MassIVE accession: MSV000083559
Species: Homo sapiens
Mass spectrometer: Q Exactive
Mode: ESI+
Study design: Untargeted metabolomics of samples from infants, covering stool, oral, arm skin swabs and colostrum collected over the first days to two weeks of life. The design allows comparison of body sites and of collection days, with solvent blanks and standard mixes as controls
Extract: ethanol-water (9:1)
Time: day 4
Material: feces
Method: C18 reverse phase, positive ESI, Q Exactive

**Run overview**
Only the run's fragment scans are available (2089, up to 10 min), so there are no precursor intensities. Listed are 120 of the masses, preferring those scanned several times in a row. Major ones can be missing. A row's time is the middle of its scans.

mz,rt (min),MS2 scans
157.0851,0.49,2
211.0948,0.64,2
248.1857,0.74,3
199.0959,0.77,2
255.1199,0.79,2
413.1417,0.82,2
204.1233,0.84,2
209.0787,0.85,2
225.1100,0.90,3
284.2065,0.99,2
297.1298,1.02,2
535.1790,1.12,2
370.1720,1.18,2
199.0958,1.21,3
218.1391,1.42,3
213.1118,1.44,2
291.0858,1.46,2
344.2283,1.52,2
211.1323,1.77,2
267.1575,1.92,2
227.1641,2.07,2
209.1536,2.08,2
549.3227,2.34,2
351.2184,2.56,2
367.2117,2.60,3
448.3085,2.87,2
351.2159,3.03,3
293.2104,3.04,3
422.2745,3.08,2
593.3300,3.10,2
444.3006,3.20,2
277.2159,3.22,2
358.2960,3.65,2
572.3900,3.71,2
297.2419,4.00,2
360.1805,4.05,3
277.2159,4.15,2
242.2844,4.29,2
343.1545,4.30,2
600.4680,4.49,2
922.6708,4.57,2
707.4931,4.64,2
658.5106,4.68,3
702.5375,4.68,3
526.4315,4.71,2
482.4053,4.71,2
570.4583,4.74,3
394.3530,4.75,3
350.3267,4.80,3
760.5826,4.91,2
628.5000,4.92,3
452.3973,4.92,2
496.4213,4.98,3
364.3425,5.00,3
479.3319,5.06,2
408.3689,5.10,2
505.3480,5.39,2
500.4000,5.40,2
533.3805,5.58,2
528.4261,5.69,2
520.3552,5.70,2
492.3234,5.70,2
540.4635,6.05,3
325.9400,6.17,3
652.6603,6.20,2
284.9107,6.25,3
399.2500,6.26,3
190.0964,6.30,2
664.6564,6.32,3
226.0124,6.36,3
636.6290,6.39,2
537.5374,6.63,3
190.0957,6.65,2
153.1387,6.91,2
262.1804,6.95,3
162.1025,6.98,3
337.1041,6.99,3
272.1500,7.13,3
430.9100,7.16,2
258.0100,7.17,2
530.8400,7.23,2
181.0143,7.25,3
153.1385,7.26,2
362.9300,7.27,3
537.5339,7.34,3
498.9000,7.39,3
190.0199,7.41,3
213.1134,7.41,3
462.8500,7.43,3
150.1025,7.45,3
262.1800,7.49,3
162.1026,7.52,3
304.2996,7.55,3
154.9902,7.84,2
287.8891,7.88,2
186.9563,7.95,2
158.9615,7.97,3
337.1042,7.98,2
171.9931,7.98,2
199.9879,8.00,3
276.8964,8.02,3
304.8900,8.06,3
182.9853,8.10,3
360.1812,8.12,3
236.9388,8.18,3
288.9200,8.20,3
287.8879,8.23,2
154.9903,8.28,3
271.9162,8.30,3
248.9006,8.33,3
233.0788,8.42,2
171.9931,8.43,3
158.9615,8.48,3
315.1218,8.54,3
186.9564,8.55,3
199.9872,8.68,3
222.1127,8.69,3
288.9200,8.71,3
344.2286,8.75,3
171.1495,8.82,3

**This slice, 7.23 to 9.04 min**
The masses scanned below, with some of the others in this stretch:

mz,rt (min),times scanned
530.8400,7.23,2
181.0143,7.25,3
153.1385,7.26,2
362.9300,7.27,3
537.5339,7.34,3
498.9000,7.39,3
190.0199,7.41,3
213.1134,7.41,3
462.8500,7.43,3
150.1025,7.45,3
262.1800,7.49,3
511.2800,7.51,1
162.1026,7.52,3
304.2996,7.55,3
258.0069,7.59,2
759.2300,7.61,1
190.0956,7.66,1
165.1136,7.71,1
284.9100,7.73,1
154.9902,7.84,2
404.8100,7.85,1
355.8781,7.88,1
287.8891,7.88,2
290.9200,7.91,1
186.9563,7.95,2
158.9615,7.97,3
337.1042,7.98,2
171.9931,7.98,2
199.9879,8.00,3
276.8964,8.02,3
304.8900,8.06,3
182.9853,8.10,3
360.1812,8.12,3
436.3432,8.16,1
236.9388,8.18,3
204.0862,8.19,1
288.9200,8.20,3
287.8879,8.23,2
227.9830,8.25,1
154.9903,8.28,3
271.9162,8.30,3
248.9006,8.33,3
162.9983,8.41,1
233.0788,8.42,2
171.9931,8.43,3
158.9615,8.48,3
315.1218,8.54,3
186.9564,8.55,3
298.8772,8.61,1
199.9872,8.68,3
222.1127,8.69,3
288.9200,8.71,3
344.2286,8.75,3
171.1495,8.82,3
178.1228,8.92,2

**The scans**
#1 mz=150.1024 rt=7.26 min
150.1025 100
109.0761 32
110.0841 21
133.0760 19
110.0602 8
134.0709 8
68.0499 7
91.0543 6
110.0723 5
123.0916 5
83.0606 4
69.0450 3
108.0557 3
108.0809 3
Ion formula C8H12N3+; adduct and structure open.
Assigned peaks: 150.1025 C8H12N3+ (precursor) | 134.0709 C7H8N3+ (CH4 lost) | 133.0760 C8H9N2+ (NH3 lost) | 123.0916 C7H11N2+ (HCN lost) | 110.0723 C5H8N3+ (C3H4 lost) | 109.0761 C6H9N2+ (C2H3N lost) | 108.0809 C7H10N+ (CH2N2 lost) | 108.0557 C5H6N3+ (C3H6 lost) | 91.0543 C7H7+ (CH5N3 lost) | 83.0606 C4H7N2+ (C4H5N lost) | 69.0450 C3H5N2+ (C5H7N lost) | 68.0499 C4H6N+ (C4H6N2 lost)

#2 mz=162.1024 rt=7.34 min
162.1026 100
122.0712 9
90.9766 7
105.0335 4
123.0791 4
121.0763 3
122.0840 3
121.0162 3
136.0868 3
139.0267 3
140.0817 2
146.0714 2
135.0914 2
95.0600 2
Ion formula C9H12N3+; adduct and structure open.
Assigned peaks: 162.1026 C9H12N3+ (precursor) | 146.0714 C8H8N3+ (CH4 lost) | 136.0868 C7H10N3+ (C2H2 lost) | 135.0914 C8H11N2+ (HCN lost) | 123.0791 C6H9N3+• | 122.0840 C7H10N2+• | 122.0712 C6H8N3+ (C3H4 lost) | 121.0763 C7H9N2+ (C2H3N lost) | 95.0600 C5H7N2+ (C4H5N lost)

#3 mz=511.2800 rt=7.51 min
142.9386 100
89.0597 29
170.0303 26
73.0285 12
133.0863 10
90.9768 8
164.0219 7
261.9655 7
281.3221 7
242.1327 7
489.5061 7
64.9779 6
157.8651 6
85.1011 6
Low-mass fragments fit 89.0597 C4H9O2+, 85.1011 C6H13+, 73.0285 C3H5O2+. Often a marker: 89.0597 (polyethylene glycol unit); isomers are possible. No confident formula. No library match.

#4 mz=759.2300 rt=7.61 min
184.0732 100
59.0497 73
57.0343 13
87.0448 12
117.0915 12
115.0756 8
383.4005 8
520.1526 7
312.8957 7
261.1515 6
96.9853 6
Low-mass fragments fit 117.0915 C6H13O2+, 87.0448 C4H7O2+, 59.0497 C3H7O+, 57.0343 C3H5O+. No confident formula. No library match.

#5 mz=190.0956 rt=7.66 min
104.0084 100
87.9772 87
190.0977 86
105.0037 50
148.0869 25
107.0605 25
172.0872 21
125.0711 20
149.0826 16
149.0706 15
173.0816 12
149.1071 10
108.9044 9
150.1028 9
Low-mass fragments fit 107.0605 C6H7N2+. No confident formula. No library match.

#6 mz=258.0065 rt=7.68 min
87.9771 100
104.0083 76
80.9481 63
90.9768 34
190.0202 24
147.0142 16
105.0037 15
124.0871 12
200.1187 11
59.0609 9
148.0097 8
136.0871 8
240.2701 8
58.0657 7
No confident formula. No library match.

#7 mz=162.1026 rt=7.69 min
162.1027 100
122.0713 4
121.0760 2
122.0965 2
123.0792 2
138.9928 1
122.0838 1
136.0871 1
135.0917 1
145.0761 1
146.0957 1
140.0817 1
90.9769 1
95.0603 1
Ion formula C9H12N3+; adduct and structure open.
Assigned peaks: 162.1027 C9H12N3+ (precursor) | 145.0761 C9H9N2+ (NH3 lost) | 136.0871 C7H10N3+ (C2H2 lost) | 135.0917 C8H11N2+ (HCN lost) | 123.0792 C6H9N3+• | 122.0965 C8H12N+ (CN2 lost) | 122.0838 C7H10N2+• | 122.0713 C6H8N3+ (C3H4 lost) | 121.0760 C7H9N2+ (C2H3N lost) | 95.0603 C5H7N2+ (C4H5N lost)

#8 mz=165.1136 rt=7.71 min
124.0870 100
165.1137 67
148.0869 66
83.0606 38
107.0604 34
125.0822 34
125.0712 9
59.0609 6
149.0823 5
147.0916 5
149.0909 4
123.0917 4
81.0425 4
Ion formula C8H13N4+; adduct and structure open.
Assigned peaks: 165.1137 C8H13N4+ (precursor) | 149.0823 C7H9N4+ (CH4 lost) | 148.0869 C8H10N3+ (NH3 lost) | 125.0822 C5H9N4+ (C3H4 lost) | 124.0870 C6H10N3+ (C2H3N lost) | 123.0917 C7H11N2+ (CH2N2 lost) | 107.0604 C6H7N2+ (C2H6N2 lost) | 83.0606 C4H7N2+ (C4H6N2 lost) | 59.0609 C2H7N2+ (C6H6N2 lost)

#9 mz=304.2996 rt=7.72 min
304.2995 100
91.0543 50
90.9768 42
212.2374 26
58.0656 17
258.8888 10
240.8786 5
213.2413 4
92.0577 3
[M]+ of C21H38N; probably Benzododecinium, CCCCCCCCCCCC[N+](C)(C)Cc1ccccc1 or a near isomer. Class: Benzene and substituted derivatives. A better scan would help confirm this.
Assigned peaks: 304.2995 C21H38N+ (precursor) | 212.2374 C14H30N+ (C7H8 lost) | 91.0543 C7H7+ | 58.0656 C3H8N+

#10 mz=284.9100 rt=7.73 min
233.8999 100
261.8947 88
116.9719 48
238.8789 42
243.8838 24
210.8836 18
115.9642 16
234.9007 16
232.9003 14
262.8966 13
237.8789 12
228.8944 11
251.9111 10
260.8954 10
Likely inorganic or metal-containing ion.

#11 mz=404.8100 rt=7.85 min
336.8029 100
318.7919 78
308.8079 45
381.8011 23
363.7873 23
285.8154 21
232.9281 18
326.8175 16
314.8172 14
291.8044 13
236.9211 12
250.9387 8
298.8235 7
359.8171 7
Likely inorganic or metal-containing ion.

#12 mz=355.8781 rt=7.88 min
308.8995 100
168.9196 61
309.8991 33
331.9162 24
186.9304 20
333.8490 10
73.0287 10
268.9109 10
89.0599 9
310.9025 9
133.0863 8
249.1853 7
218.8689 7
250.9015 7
Likely inorganic or metal-containing ion.

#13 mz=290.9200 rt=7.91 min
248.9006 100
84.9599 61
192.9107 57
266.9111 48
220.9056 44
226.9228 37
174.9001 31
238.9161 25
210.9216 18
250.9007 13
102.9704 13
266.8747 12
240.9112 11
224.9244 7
Likely inorganic or metal-containing ion.

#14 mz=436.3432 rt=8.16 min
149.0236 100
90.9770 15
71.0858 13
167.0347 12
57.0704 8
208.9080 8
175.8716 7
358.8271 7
Ion C26H46NO4+, likely [M+NH4]+ of C26H42O4; structure open. Class: Benzene and substituted derivatives.
Assigned peaks: 167.0347 C8H7O4+ | 149.0236 C8H5O3+ | 71.0858 C5H11+ | 57.0704 C4H9+
Possible structures for C26H42O4 [M+NH4]+ (probability): Dinonyl phthalate, CCCCCCCCCOC(=O)c1ccccc1C(=O)OCCCCCCCCC, p=0.11 | Octyl decyl phthalate, CCCCCCCCCCOC(=O)c1ccccc1C(=O)OCCCCCCCC, p=0.05 | 1-O-heptyl 2-O-undecyl benzene-1,2-dicarboxylate, CCCCCCCCCCCOC(=O)c1ccccc1C(=O)OCCCCCCC, p=0.04 | bis(2-ethylheptyl) benzene-1,2-dicarboxylate, CCCCCC(CC)COC(=O)c1ccccc1C(=O)OCC(CC)CCCCC, p=0.03 | other, p=0.77

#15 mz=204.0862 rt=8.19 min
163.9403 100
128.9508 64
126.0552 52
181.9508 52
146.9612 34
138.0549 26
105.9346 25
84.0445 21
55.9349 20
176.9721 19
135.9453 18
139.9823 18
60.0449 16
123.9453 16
Ion formula C8H14NO5+; adduct and structure open. Some main peaks are unassigned, so the spectrum may be mixed.

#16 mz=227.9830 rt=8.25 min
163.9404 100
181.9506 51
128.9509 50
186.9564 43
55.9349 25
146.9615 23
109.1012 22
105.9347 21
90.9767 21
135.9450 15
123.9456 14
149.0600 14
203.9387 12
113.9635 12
Likely inorganic or metal-containing ion.

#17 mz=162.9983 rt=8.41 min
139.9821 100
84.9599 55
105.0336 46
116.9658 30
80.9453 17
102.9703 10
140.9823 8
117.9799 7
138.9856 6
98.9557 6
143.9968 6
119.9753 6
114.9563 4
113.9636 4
Likely inorganic or metal-containing ion.

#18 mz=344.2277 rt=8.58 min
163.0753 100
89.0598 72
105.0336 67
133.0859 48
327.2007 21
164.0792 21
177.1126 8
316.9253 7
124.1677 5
[M+NH4]+ of C14H30O8, probably heptaethylene glycol, OCCOCCOCCOCCOCCOCCOCCO. Class: Organooxygen compounds.
Assigned peaks: 327.2007 C14H31O8+ (NH3 lost) | 177.1126 C8H17O4+ | 163.0753 C10H11O2+ | 133.0859 C6H13O3+ | 105.0336 C7H5O+ | 89.0598 C4H9O2+
Possible structures for C14H30O8 [M+NH4]+ (probability): heptaethylene glycol, OCCOCCOCCOCCOCCOCCOCCO, p=0.89 | other, p=0.11

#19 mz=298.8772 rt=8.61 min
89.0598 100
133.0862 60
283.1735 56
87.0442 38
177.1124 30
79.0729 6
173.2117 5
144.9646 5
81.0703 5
Low-mass fragments fit 89.0598 C4H9O2+, 87.0442 C4H7O2+. Often a marker: 89.0598 (polyethylene glycol unit); isomers are possible. No confident formula. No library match.

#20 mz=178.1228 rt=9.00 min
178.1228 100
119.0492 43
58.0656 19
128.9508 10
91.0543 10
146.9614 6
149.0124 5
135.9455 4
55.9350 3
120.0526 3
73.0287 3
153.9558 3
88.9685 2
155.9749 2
[M]+ of C11H16NO; a weak lead is trimethyl(phenacyl)azanium, C[N+](C)(C)CC(=O)c1ccccc1 or something close to it.
Assigned peaks: 178.1228 C11H16NO+ (precursor) | 119.0492 C8H7O+ (C3H9N lost) | 91.0543 C7H7+ (C4H9NO lost) | 58.0656 C3H8N+ (C8H8O lost)
Possible structures for C11H16NO [M]+ (probability): trimethyl(phenacyl)azanium, C[N+](C)(C)CC(=O)c1ccccc1, p=0.44 | other, p=0.56

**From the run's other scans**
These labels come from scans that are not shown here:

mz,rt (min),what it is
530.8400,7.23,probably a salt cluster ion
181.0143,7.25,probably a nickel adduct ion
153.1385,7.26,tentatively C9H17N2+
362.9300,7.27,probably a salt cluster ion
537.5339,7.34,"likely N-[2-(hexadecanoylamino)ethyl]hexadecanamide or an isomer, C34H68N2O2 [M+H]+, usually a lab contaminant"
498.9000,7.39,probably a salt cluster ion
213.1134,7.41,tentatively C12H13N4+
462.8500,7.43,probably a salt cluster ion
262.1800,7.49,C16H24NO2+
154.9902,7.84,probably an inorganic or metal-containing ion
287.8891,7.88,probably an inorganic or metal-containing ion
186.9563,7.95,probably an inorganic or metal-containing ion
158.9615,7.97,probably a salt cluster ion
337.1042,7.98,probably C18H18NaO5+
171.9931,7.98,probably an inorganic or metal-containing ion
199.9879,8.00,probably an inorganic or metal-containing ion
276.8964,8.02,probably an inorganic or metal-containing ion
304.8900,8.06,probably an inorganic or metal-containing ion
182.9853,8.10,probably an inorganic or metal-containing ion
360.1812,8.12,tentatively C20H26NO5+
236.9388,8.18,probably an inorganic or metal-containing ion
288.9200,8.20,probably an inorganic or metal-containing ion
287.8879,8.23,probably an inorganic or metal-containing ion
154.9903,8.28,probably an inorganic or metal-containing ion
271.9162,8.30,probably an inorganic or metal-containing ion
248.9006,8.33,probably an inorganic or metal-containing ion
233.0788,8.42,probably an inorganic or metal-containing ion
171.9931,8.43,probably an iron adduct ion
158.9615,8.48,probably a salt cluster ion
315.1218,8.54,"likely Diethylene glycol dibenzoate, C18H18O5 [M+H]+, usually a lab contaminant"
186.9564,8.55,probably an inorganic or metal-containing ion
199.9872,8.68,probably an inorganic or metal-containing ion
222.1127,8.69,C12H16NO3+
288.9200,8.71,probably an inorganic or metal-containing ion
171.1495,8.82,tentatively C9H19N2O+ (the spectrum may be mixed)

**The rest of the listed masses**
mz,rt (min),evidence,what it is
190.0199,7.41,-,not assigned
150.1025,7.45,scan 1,C8H12N3+
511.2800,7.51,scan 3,not assigned
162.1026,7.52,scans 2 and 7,C9H12N3+
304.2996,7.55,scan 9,"likely Benzododecinium or an isomer, C21H38N [M]+, usually a lab contaminant"
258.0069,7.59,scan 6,not assigned
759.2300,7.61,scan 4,not assigned
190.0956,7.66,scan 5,not assigned
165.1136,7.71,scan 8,C8H13N4+
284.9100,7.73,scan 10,probably an inorganic or metal-containing ion
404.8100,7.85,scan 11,probably an inorganic or metal-containing ion
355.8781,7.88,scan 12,probably an inorganic or metal-containing ion
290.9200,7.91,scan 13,probably an inorganic or metal-containing ion
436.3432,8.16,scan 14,probably C26H42O4 [M+NH4]+
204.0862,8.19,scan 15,probably C8H14NO5+ (the spectrum may be mixed)
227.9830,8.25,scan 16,probably an inorganic or metal-containing ion
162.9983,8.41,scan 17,probably an inorganic or metal-containing ion
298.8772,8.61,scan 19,not assigned
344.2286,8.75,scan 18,"likely heptaethylene glycol, C14H30O8 [M+NH4]+, usually a lab contaminant"
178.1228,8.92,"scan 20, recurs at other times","tentatively trimethyl(phenacyl)azanium or an isomer, C11H16NO [M]+ (perhaps background, or a peak's tail)"